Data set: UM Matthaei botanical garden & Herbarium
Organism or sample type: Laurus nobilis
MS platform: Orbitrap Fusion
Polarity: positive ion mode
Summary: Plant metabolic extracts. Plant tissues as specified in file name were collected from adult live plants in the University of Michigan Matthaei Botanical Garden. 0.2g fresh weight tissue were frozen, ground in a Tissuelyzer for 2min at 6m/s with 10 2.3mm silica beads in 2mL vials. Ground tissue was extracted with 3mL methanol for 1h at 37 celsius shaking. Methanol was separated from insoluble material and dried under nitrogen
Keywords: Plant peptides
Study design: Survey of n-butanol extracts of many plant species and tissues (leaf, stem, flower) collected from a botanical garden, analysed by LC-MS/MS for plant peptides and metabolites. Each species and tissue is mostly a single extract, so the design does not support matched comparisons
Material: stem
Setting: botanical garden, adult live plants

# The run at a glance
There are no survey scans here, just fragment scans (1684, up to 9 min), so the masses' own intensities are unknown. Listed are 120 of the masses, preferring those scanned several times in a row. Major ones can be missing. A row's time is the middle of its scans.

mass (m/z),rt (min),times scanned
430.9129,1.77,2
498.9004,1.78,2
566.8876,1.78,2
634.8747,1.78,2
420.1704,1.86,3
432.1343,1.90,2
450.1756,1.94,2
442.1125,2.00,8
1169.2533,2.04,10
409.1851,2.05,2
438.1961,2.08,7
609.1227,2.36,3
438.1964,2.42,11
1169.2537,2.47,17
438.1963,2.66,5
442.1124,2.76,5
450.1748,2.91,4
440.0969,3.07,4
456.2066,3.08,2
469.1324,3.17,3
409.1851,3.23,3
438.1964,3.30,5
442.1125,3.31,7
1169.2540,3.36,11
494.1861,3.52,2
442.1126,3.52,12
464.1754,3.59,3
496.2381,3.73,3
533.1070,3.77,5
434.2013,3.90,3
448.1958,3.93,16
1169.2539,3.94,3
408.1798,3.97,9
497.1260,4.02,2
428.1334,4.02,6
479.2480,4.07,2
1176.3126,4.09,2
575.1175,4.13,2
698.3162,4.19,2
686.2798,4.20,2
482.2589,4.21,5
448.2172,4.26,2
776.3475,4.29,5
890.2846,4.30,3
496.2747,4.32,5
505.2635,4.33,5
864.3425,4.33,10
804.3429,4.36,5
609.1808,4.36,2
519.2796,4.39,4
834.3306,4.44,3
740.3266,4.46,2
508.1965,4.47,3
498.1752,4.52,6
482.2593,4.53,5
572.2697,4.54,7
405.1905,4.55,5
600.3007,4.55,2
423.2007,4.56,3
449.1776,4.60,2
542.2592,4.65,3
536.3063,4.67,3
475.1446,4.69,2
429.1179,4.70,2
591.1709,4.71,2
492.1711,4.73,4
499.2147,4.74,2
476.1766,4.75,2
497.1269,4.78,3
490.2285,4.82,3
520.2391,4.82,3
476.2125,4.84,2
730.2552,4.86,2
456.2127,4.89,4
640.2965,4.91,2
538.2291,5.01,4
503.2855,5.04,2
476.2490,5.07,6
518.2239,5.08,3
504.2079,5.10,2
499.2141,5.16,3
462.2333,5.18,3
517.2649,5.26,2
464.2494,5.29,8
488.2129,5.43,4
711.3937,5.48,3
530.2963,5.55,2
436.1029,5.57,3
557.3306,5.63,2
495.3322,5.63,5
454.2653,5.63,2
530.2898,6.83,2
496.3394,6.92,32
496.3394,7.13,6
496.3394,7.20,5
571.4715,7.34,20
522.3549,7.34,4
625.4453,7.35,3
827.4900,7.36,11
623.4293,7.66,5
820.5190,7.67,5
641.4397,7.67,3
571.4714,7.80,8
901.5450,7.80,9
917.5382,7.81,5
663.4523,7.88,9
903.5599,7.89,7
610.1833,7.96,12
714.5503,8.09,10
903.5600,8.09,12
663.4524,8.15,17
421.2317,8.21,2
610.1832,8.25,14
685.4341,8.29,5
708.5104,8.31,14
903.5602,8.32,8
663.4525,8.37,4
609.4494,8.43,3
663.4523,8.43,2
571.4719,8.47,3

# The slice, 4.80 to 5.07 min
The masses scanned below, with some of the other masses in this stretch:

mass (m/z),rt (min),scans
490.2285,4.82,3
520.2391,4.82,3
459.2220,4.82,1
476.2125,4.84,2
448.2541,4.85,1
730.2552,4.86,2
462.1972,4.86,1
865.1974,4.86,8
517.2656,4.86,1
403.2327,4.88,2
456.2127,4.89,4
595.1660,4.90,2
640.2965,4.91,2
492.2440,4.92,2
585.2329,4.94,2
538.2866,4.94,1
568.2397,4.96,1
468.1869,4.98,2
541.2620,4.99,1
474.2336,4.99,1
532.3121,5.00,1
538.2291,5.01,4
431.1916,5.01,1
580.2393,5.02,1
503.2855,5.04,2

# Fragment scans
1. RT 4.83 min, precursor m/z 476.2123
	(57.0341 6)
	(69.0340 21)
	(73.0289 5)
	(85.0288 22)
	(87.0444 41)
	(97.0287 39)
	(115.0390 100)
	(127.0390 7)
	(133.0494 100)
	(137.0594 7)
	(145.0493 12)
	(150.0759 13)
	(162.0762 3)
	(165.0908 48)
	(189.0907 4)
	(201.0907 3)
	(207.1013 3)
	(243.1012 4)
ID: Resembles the [M+NH4]+ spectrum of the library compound (CC(C)=CCc1cc(OC2OC(COC3OCC(O)(CO)C3O)C(O)C(O)C2O)ccc1O, m/z 490.2283); the precursor differs by -CH2. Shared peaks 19, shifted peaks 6. Likely C21H30O11, observed as [M+NH4]+. Most simply one CH2 fewer (demethylated form or lower homolog), position undetermined. Treat the relationship as a lead only.
Assigned peaks: 57.0341 = C3H5O+ | 69.0340 = C4H5O+ | 73.0289 = C3H5O2+ | 85.0288 = C4H5O2+ | 87.0444 = C4H7O2+ | 97.0287 = C5H5O2+ | 115.0390 = C5H7O3+ | 127.0390 = C6H7O3+ | 133.0494 = C5H9O4+ | 145.0493 = C6H9O4+ | 150.0759 = C5H12NO4+ | 165.0908 = C10H13O2+ | 189.0907 = C12H13O2+ | 207.1013 = C12H15O3+ | 243.1012 = C15H15O3+

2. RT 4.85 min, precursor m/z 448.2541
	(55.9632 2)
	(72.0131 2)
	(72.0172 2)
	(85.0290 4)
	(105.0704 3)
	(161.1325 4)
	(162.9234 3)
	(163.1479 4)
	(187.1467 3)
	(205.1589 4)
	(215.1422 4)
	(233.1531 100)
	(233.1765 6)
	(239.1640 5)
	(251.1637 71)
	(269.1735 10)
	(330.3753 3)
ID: Likely formula C21H34O9 ([M+NH4]+, ion C21H38NO9+).
Assigned peaks: 85.0290 = C4H5O2+ | 205.1589 = C14H21O+ | 233.1531 = C15H21O2+ | 239.1640 = C14H23O3+ | 251.1637 = C15H23O3+ | 269.1735 = C15H25O4+

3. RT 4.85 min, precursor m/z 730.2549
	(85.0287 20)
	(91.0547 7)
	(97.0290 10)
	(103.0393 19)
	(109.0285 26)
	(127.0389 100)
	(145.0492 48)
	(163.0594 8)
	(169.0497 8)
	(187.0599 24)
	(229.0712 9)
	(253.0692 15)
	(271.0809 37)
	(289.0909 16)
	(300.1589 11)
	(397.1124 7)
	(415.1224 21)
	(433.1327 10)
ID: Likely formula C32H40O18 ([M+NH4]+, ion C32H44NO18+).
Assigned peaks: 85.0287 = C4H5O2+ | 91.0547 = C7H7+ | 97.0290 = C5H5O2+ | 103.0393 = C4H7O3+ | 109.0285 = C6H5O2+ | 127.0389 = C6H7O3+ | 145.0492 = C6H9O4+ | 163.0594 = C6H11O5+ | 169.0497 = C8H9O4+ | 187.0599 = C8H11O5+ | 229.0712 = C10H13O6+ | 253.0692 = C12H13O6+ | 271.0809 = C12H15O7+ | 289.0909 = C12H17O8+ | 300.1589 = C18H22NO3+ | 397.1124 = C18H21O10+ | 415.1224 = C18H23O11+ | 433.1327 = C18H25O12+

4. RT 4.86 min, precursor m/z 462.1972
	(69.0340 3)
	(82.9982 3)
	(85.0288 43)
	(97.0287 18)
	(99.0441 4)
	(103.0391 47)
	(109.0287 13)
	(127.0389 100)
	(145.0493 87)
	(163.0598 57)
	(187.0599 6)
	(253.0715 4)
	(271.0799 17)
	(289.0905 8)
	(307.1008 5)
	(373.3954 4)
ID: Likely formula C20H28O11 ([M+NH4]+, ion C20H32NO11+). Class: Saccharolipids.
Chance of each structure for C20H28O11 [M+NH4]+: CC(O)(CC(=O)O)CC(=O)OCC1OC(OCCc2ccc(O)cc2)C(O)C(O)C1O (in silico): 19% | something else: 81%
Assigned peaks: 85.0288 = C4H5O2+ | 97.0287 = C5H5O2+ | 103.0391 = C4H7O3+ | 109.0287 = C6H5O2+ | 127.0389 = C6H7O3+ | 145.0493 = C6H9O4+ | 163.0598 = C6H11O5+ | 187.0599 = C8H11O5+ | 271.0799 = C12H15O7+ | 289.0905 = C12H17O8+ | 307.1008 = C12H19O9+

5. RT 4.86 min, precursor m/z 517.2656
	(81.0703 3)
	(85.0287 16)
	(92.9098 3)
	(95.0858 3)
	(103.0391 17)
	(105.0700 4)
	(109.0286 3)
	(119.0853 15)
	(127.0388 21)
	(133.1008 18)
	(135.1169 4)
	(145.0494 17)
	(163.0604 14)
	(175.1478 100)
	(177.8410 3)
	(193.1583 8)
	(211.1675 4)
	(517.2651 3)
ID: Composition C25H41O11+; not identified further.
Assigned peaks: 85.0287 = C4H5O2+ | 103.0391 = C4H7O3+ | 119.0853 = C9H11+ | 127.0388 = C6H7O3+ | 133.1008 = C10H13+ | 145.0494 = C6H9O4+ | 163.0604 = C6H11O5+ | 175.1478 = C13H19+ | 193.1583 = C13H21O+ | 517.2651 = C25H41O11+ (precursor)

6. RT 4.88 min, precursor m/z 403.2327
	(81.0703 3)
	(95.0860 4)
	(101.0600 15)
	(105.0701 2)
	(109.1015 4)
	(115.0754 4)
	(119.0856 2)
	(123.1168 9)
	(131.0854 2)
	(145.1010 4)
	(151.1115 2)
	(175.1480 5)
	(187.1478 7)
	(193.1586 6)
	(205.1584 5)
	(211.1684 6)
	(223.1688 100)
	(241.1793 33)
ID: Likely formula C20H34O8 ([M+H]+, ion C20H35O8+).
Assigned peaks: 101.0600 = C5H9O2+ | 123.1168 = C9H15+ | 175.1480 = C13H19+ | 187.1478 = C14H19+ | 193.1586 = C13H21O+ | 205.1584 = C14H21O+ | 211.1684 = C13H23O2+ | 223.1688 = C14H23O2+ | 241.1793 = C14H25O3+

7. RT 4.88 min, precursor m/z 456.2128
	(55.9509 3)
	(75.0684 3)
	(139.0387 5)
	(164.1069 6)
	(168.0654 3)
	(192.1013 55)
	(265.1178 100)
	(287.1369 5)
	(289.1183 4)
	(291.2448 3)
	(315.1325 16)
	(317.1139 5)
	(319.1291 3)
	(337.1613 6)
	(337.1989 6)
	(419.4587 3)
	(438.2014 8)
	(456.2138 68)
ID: Composition C24H30N3O6+; not identified further.
Assigned peaks: 139.0387 = C7H7O3+ | 164.1069 = C10H14NO+ | 192.1013 = C11H14NO2+ | 265.1178 = C13H17N2O4+ | 289.1183 = C15H17N2O4+ | 315.1325 = C17H19N2O4+ | 317.1139 = C16H17N2O5+ | 438.2014 = C24H28N3O5+ | 456.2138 = C24H30N3O6+ (precursor)

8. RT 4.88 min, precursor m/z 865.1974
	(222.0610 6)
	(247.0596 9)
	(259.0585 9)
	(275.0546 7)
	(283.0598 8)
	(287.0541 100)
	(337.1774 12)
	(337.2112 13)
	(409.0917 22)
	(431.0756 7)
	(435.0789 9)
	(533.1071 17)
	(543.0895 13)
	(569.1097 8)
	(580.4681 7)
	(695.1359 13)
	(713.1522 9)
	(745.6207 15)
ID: Ion formula probably C45H37O18+. Class: Flavonoids.
Chance of each structure for C45H36O18 [M+H]+: O=C1C(O)=CC(C2Oc3c(c(O)cc(O)c3-c3cc(O)c(O)cc3C3Oc4cc(O)cc(O)c4CC3O)CC2O)=C2c3c(cc(O)c4c3OC(c3ccc(O)c(O)c3)C(O)C4)OC12: 11% | something else: 89%
Assigned peaks: 247.0596 = C13H11O5+ | 259.0585 = C14H11O5+ | 275.0546 = C14H11O6+ | 283.0598 = C16H11O5+ | 287.0541 = C15H11O6+ | 409.0917 = C22H17O8+ | 431.0756 = C24H15O8+ | 533.1071 = C28H21O11+ | 543.0895 = C29H19O11+ | 569.1097 = C31H21O11+ | 695.1359 = C37H27O14+ | 713.1522 = C37H29O15+

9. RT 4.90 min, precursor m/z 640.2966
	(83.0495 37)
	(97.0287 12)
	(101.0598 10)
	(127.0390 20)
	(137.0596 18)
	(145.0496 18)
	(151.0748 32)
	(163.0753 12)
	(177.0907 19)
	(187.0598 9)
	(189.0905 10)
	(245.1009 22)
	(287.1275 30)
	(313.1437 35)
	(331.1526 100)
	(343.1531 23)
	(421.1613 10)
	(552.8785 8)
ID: Likely formula C31H42O13 ([M+NH4]+, ion C31H46NO13+). Class: 2-arylbenzofuran flavonoids.
Assigned peaks: 83.0495 = C5H7O+ | 97.0287 = C5H5O2+ | 101.0598 = C5H9O2+ | 127.0390 = C6H7O3+ | 137.0596 = C8H9O2+ | 145.0496 = C6H9O4+ | 151.0748 = C9H11O2+ | 163.0753 = C10H11O2+ | 177.0907 = C11H13O2+ | 187.0598 = C8H11O5+ | 189.0905 = C12H13O2+ | 245.1009 = C11H17O6+ | 287.1275 = C17H19O4+ | 313.1437 = C19H21O4+ | 331.1526 = C19H23O5+ | 343.1531 = C20H23O5+

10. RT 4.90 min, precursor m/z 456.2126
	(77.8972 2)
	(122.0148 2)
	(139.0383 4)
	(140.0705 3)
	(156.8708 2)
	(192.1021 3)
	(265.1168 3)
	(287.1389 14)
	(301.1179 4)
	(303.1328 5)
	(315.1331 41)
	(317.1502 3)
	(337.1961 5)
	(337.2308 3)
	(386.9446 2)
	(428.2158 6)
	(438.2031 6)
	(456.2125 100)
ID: Likely formula C24H29N3O6 ([M+H]+, ion C24H30N3O6+).
Assigned peaks: 139.0383 = C7H7O3+ | 140.0705 = C7H10NO2+ | 192.1021 = C11H14NO2+ | 265.1168 = C13H17N2O4+ | 287.1389 = C16H19N2O3+ | 301.1179 = C16H17N2O4+ | 303.1328 = C16H19N2O4+ | 315.1331 = C17H19N2O4+ | 317.1502 = C17H21N2O4+ | 428.2158 = C23H30N3O5+ | 438.2031 = C24H28N3O5+ | 456.2125 = C24H30N3O6+ (precursor)

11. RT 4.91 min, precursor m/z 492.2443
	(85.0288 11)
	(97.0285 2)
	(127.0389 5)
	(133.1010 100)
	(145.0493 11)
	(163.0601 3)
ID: Likely formula C22H34O11 ([M+NH4]+, ion C22H38NO11+).
Chance of each structure for C22H34O11 [M+NH4]+: CC(C)c1ccc(COC2OC(COC3OC(CO)C(O)C(O)C3O)C(O)C(O)C2O)cc1 (in silico): 10% | CC(C)c1ccc(COC2OC(CO)C(OC3OC(CO)C(O)C(O)C3O)C(O)C2O)cc1 (in silico): 3% | something else: 87%
Assigned peaks: 85.0288 = C4H5O2+ | 127.0389 = C6H7O3+ | 133.1010 = C10H13+ | 145.0493 = C6H9O4+

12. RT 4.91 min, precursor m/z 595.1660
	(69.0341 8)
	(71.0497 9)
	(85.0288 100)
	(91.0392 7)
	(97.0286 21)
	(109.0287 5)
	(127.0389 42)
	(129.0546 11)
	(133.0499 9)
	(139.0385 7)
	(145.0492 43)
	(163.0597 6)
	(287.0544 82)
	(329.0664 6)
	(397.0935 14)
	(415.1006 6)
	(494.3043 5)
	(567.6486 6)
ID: Composition C27H31O15+; not identified further.
Assigned peaks: 69.0341 = C4H5O+ | 71.0497 = C4H7O+ | 85.0288 = C4H5O2+ | 91.0392 = C3H7O3+ | 97.0286 = C5H5O2+ | 109.0287 = C6H5O2+ | 127.0389 = C6H7O3+ | 129.0546 = C6H9O3+ | 133.0499 = C5H9O4+ | 139.0385 = C7H7O3+ | 145.0492 = C6H9O4+ | 163.0597 = C6H11O5+ | 287.0544 = C15H11O6+ | 329.0664 = C17H13O7+ | 397.0935 = C21H17O8+ | 415.1006 = C21H19O9+

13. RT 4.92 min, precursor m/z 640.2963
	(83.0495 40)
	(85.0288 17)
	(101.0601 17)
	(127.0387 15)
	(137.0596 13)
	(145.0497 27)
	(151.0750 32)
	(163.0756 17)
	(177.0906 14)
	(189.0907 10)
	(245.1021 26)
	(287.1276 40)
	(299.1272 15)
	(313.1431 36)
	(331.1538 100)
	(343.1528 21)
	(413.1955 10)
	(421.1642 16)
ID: Likely formula C31H42O13 ([M+NH4]+, ion C31H46NO13+). Class: 2-arylbenzofuran flavonoids.
Assigned peaks: 83.0495 = C5H7O+ | 85.0288 = C4H5O2+ | 101.0601 = C5H9O2+ | 127.0387 = C6H7O3+ | 137.0596 = C8H9O2+ | 145.0497 = C6H9O4+ | 151.0750 = C9H11O2+ | 163.0756 = C10H11O2+ | 177.0906 = C11H13O2+ | 189.0907 = C12H13O2+ | 245.1021 = C11H17O6+ | 287.1276 = C17H19O4+ | 299.1272 = C18H19O4+ | 313.1431 = C19H21O4+ | 331.1538 = C19H23O5+ | 343.1528 = C20H23O5+ | 413.1955 = C24H29O6+

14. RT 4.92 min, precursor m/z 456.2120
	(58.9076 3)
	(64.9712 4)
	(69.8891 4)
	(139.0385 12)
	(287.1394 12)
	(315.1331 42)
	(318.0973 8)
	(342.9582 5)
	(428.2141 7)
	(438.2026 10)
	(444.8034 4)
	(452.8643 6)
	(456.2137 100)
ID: Ion formula probably C24H30N3O6+.
Assigned peaks: 139.0385 = C7H7O3+ | 287.1394 = C16H19N2O3+ | 315.1331 = C17H19N2O4+ | 318.0973 = C16H16NO6+ | 438.2026 = C24H28N3O5+ | 456.2137 = C24H30N3O6+ (precursor)

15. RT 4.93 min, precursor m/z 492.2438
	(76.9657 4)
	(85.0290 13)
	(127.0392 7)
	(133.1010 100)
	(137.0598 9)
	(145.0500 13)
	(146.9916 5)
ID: Likely formula C22H34O11 ([M+NH4]+, ion C22H38NO11+).
Chance of each structure for C22H34O11 [M+NH4]+: CC(C)c1ccc(COC2OC(COC3OC(CO)C(O)C(O)C3O)C(O)C(O)C2O)cc1 (in silico): 10% | CC(C)c1ccc(COC2OC(CO)C(OC3OC(CO)C(O)C(O)C3O)C(O)C2O)cc1 (in silico): 3% | something else: 87%
Assigned peaks: 85.0290 = C4H5O2+ | 127.0392 = C6H7O3+ | 133.1010 = C10H13+ | 137.0598 = C8H9O2+ | 145.0500 = C6H9O4+ | 146.9916 = C4H3O6+

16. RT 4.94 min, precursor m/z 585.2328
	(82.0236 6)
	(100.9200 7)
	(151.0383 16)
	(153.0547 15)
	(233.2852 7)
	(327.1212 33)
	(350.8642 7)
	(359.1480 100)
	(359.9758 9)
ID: Likely formula C31H36O11 ([M+H]+, ion C31H37O11+).
Assigned peaks: 151.0383 = C8H7O3+ | 153.0547 = C8H9O3+ | 327.1212 = C19H19O5+ | 359.1480 = C20H23O6+

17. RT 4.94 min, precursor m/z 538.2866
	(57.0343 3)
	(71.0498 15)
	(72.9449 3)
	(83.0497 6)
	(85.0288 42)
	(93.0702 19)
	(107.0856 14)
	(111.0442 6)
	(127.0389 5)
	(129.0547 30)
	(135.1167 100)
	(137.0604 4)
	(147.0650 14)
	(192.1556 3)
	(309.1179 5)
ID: Likely formula C24H40O12 ([M+NH4]+, ion C24H44NO12+).
Assigned peaks: 71.0498 = C4H7O+ | 83.0497 = C5H7O+ | 85.0288 = C4H5O2+ | 93.0702 = C7H9+ | 107.0856 = C8H11+ | 111.0442 = C6H7O2+ | 127.0389 = C6H7O3+ | 129.0547 = C6H9O3+ | 135.1167 = C10H15+ | 137.0604 = C8H9O2+ | 147.0650 = C6H11O4+ | 309.1179 = C12H21O9+

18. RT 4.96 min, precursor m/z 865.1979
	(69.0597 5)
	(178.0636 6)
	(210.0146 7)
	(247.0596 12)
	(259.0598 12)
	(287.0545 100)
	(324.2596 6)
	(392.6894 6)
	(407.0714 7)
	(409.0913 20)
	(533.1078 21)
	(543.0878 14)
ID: Ion formula probably C45H37O18+. Class: Flavonoids.
Assigned peaks: 247.0596 = C13H11O5+ | 259.0598 = C14H11O5+ | 287.0545 = C15H11O6+ | 409.0913 = C22H17O8+ | 533.1078 = C28H21O11+

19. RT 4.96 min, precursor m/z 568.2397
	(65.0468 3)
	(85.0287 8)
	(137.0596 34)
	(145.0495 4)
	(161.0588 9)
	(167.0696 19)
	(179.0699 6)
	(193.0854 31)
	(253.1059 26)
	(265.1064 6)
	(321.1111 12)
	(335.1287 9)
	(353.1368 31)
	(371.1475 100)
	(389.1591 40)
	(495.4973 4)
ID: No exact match. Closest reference: Styraxlignolide f, COc1ccc(CC2C(=O)OCC2Cc2ccc(OC3OC(CO)C(O)C(O)C3O)c(OC)c2)cc1OC ([M+NH4]+ 552.2439), shifted by +15.9949 (+O). (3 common, 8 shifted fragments) So [M+NH4]+ of C27H34O12. The formula is firmer than the structure.
Assigned peaks: 85.0287 = C4H5O2+ | 137.0596 = C8H9O2+ | 161.0588 = C10H9O2+ | 167.0696 = C9H11O3+ | 179.0699 = C10H11O3+ | 193.0854 = C11H13O3+ | 253.1059 = C13H17O5+ | 371.1475 = C21H23O6+ | 389.1591 = C21H25O7+

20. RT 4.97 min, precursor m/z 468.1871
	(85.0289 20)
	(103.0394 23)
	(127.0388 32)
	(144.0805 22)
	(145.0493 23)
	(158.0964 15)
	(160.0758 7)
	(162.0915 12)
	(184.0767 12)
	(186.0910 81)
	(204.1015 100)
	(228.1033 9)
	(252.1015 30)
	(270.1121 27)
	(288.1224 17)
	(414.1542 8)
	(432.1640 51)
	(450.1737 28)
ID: Likely formula C22H29NO10 ([M+H]+, ion C22H30NO10+).
Chance of each structure for C22H29NO10 [M+H]+: CC(O)(CC(=O)O)CC(=O)OCC1OC(OCCc2c[nH]c3ccccc23)C(O)C(O)C1O (in silico): 11% | something else: 89%
Assigned peaks: 85.0289 = C4H5O2+ | 103.0394 = C4H7O3+ | 127.0388 = C6H7O3+ | 144.0805 = C10H10N+ | 145.0493 = C6H9O4+ | 158.0964 = C11H12N+ | 160.0758 = C10H10NO+ | 162.0915 = C10H12NO+ | 184.0767 = C12H10NO+ | 186.0910 = C12H12NO+ | 204.1015 = C12H14NO2+ | 228.1033 = C14H14NO2+ | 252.1015 = C16H14NO2+ | 270.1121 = C16H16NO3+ | 288.1224 = C16H18NO4+ | 414.1542 = C22H24NO7+ | 432.1640 = C22H26NO8+ | 450.1737 = C22H28NO9+

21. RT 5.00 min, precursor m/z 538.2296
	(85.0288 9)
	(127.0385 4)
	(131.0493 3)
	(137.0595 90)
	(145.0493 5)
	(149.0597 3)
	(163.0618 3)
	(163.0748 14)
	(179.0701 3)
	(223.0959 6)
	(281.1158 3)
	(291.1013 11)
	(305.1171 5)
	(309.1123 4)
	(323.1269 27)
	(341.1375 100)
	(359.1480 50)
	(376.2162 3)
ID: Tentatively Matairesinoside, COc1cc(CC2COC(=O)C2Cc2ccc(OC3OC(CO)C(O)C(O)C3O)c(OC)c2)ccc1O or a related isomer (C26H32O11, [M+NH4]+). Class: Lignan glycosides.
Assigned peaks: 85.0288 = C4H5O2+ | 127.0385 = C6H7O3+ | 137.0595 = C8H9O2+ | 145.0493 = C6H9O4+ | 163.0748 = C10H11O2+ | 223.0959 = C12H15O4+ | 291.1013 = C19H15O3+ | 341.1375 = C20H21O5+ | 359.1480 = C20H23O6+

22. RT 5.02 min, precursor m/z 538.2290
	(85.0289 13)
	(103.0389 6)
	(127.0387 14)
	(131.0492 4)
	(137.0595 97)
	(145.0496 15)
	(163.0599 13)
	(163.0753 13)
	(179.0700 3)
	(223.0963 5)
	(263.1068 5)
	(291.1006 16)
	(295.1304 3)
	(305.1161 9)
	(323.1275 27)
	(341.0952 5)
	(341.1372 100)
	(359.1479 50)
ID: Tentatively Matairesinoside, COc1cc(CC2COC(=O)C2Cc2ccc(OC3OC(CO)C(O)C(O)C3O)c(OC)c2)ccc1O or a related isomer (C26H32O11, [M+NH4]+). Class: Lignan glycosides.
Assigned peaks: 85.0289 = C4H5O2+ | 103.0389 = C4H7O3+ | 127.0387 = C6H7O3+ | 131.0492 = C9H7O+ | 137.0595 = C8H9O2+ | 145.0496 = C6H9O4+ | 163.0599 = C6H11O5+ | 163.0753 = C10H11O2+ | 223.0963 = C12H15O4+ | 263.1068 = C18H15O2+ | 291.1006 = C19H15O3+ | 341.1372 = C20H21O5+ | 359.1479 = C20H23O6+

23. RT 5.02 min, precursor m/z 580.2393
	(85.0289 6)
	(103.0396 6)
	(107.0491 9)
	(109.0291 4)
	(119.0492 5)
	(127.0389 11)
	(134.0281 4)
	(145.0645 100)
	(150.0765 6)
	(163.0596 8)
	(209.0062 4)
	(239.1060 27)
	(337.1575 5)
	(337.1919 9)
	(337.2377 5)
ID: Ion formula probably C28H38NO12+.
Assigned peaks: 85.0289 = C4H5O2+ | 103.0396 = C4H7O3+ | 107.0491 = C7H7O+ | 119.0492 = C8H7O+ | 127.0389 = C6H7O3+ | 145.0645 = C10H9O+ | 150.0765 = C5H12NO4+ | 163.0596 = C6H11O5+ | 239.1060 = C16H15O2+ | 337.1575 = C25H21O+ | 337.2377 = C20H33O4+

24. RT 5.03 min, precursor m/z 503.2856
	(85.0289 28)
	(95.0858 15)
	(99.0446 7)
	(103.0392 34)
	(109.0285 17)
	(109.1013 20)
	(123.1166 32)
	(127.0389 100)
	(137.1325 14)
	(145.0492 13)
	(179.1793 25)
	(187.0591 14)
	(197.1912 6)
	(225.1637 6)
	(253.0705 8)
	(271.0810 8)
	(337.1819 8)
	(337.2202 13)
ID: Composition C25H43O10+; not identified further.
Assigned peaks: 85.0289 = C4H5O2+ | 95.0858 = C7H11+ | 99.0446 = C5H7O2+ | 103.0392 = C4H7O3+ | 109.0285 = C6H5O2+ | 109.1013 = C8H13+ | 123.1166 = C9H15+ | 127.0389 = C6H7O3+ | 137.1325 = C10H17+ | 145.0492 = C6H9O4+ | 179.1793 = C13H23+ | 187.0591 = C8H11O5+ | 197.1912 = C13H25O+ | 225.1637 = C17H21+ | 253.0705 = C12H13O6+ | 271.0810 = C12H15O7+ | 337.2202 = C16H33O7+

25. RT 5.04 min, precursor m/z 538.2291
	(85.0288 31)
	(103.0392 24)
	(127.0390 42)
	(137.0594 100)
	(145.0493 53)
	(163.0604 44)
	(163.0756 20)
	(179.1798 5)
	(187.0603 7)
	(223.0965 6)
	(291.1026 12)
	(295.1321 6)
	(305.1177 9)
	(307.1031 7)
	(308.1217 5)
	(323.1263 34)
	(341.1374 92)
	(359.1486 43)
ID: Tentatively Matairesinoside, COc1cc(CC2COC(=O)C2Cc2ccc(OC3OC(CO)C(O)C(O)C3O)c(OC)c2)ccc1O or a related isomer (C26H32O11, [M+NH4]+). Class: Lignan glycosides.
Assigned peaks: 85.0288 = C4H5O2+ | 103.0392 = C4H7O3+ | 127.0390 = C6H7O3+ | 137.0594 = C8H9O2+ | 145.0493 = C6H9O4+ | 163.0604 = C6H11O5+ | 163.0756 = C10H11O2+ | 179.1798 = C13H23+ | 187.0603 = C8H11O5+ | 223.0965 = C12H15O4+ | 291.1026 = C19H15O3+ | 295.1321 = C19H19O3+ | 307.1031 = C12H19O9+ | 341.1374 = C20H21O5+ | 359.1486 = C20H23O6+

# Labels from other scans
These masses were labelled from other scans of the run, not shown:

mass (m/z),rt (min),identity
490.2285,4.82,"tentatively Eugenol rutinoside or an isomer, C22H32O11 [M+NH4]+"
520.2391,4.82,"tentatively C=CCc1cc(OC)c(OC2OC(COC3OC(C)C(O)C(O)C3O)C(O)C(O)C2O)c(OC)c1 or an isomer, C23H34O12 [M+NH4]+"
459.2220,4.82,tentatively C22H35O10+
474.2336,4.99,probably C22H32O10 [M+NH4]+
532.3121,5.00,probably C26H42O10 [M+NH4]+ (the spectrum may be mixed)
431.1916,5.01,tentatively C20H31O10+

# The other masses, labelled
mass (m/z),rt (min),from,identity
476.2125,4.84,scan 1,probably C21H30O11 [M+NH4]+
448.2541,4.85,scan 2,probably C21H34O9 [M+NH4]+
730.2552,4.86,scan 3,probably C32H40O18 [M+NH4]+
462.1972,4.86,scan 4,probably C20H28O11 [M+NH4]+
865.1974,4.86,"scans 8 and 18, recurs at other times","tentatively C45H37O18+ (perhaps background, or a peak's tail)"
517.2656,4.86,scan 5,C25H41O11+
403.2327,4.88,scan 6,probably C20H34O8 [M+H]+
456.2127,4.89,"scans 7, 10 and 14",probably C24H29N3O6 [M+H]+
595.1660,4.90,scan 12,C27H31O15+
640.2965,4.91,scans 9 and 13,probably C31H42O13 [M+NH4]+
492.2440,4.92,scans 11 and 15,probably C22H34O11 [M+NH4]+
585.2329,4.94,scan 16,probably C31H36O11 [M+H]+
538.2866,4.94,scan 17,probably C24H40O12 [M+NH4]+
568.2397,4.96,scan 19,probably C27H34O12 [M+NH4]+
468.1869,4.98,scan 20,probably C22H29NO10 [M+H]+
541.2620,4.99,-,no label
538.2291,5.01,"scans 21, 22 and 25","tentatively Matairesinoside or an isomer, C26H32O11 [M+NH4]+"
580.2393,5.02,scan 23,tentatively C28H38NO12+
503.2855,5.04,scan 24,C25H43O10+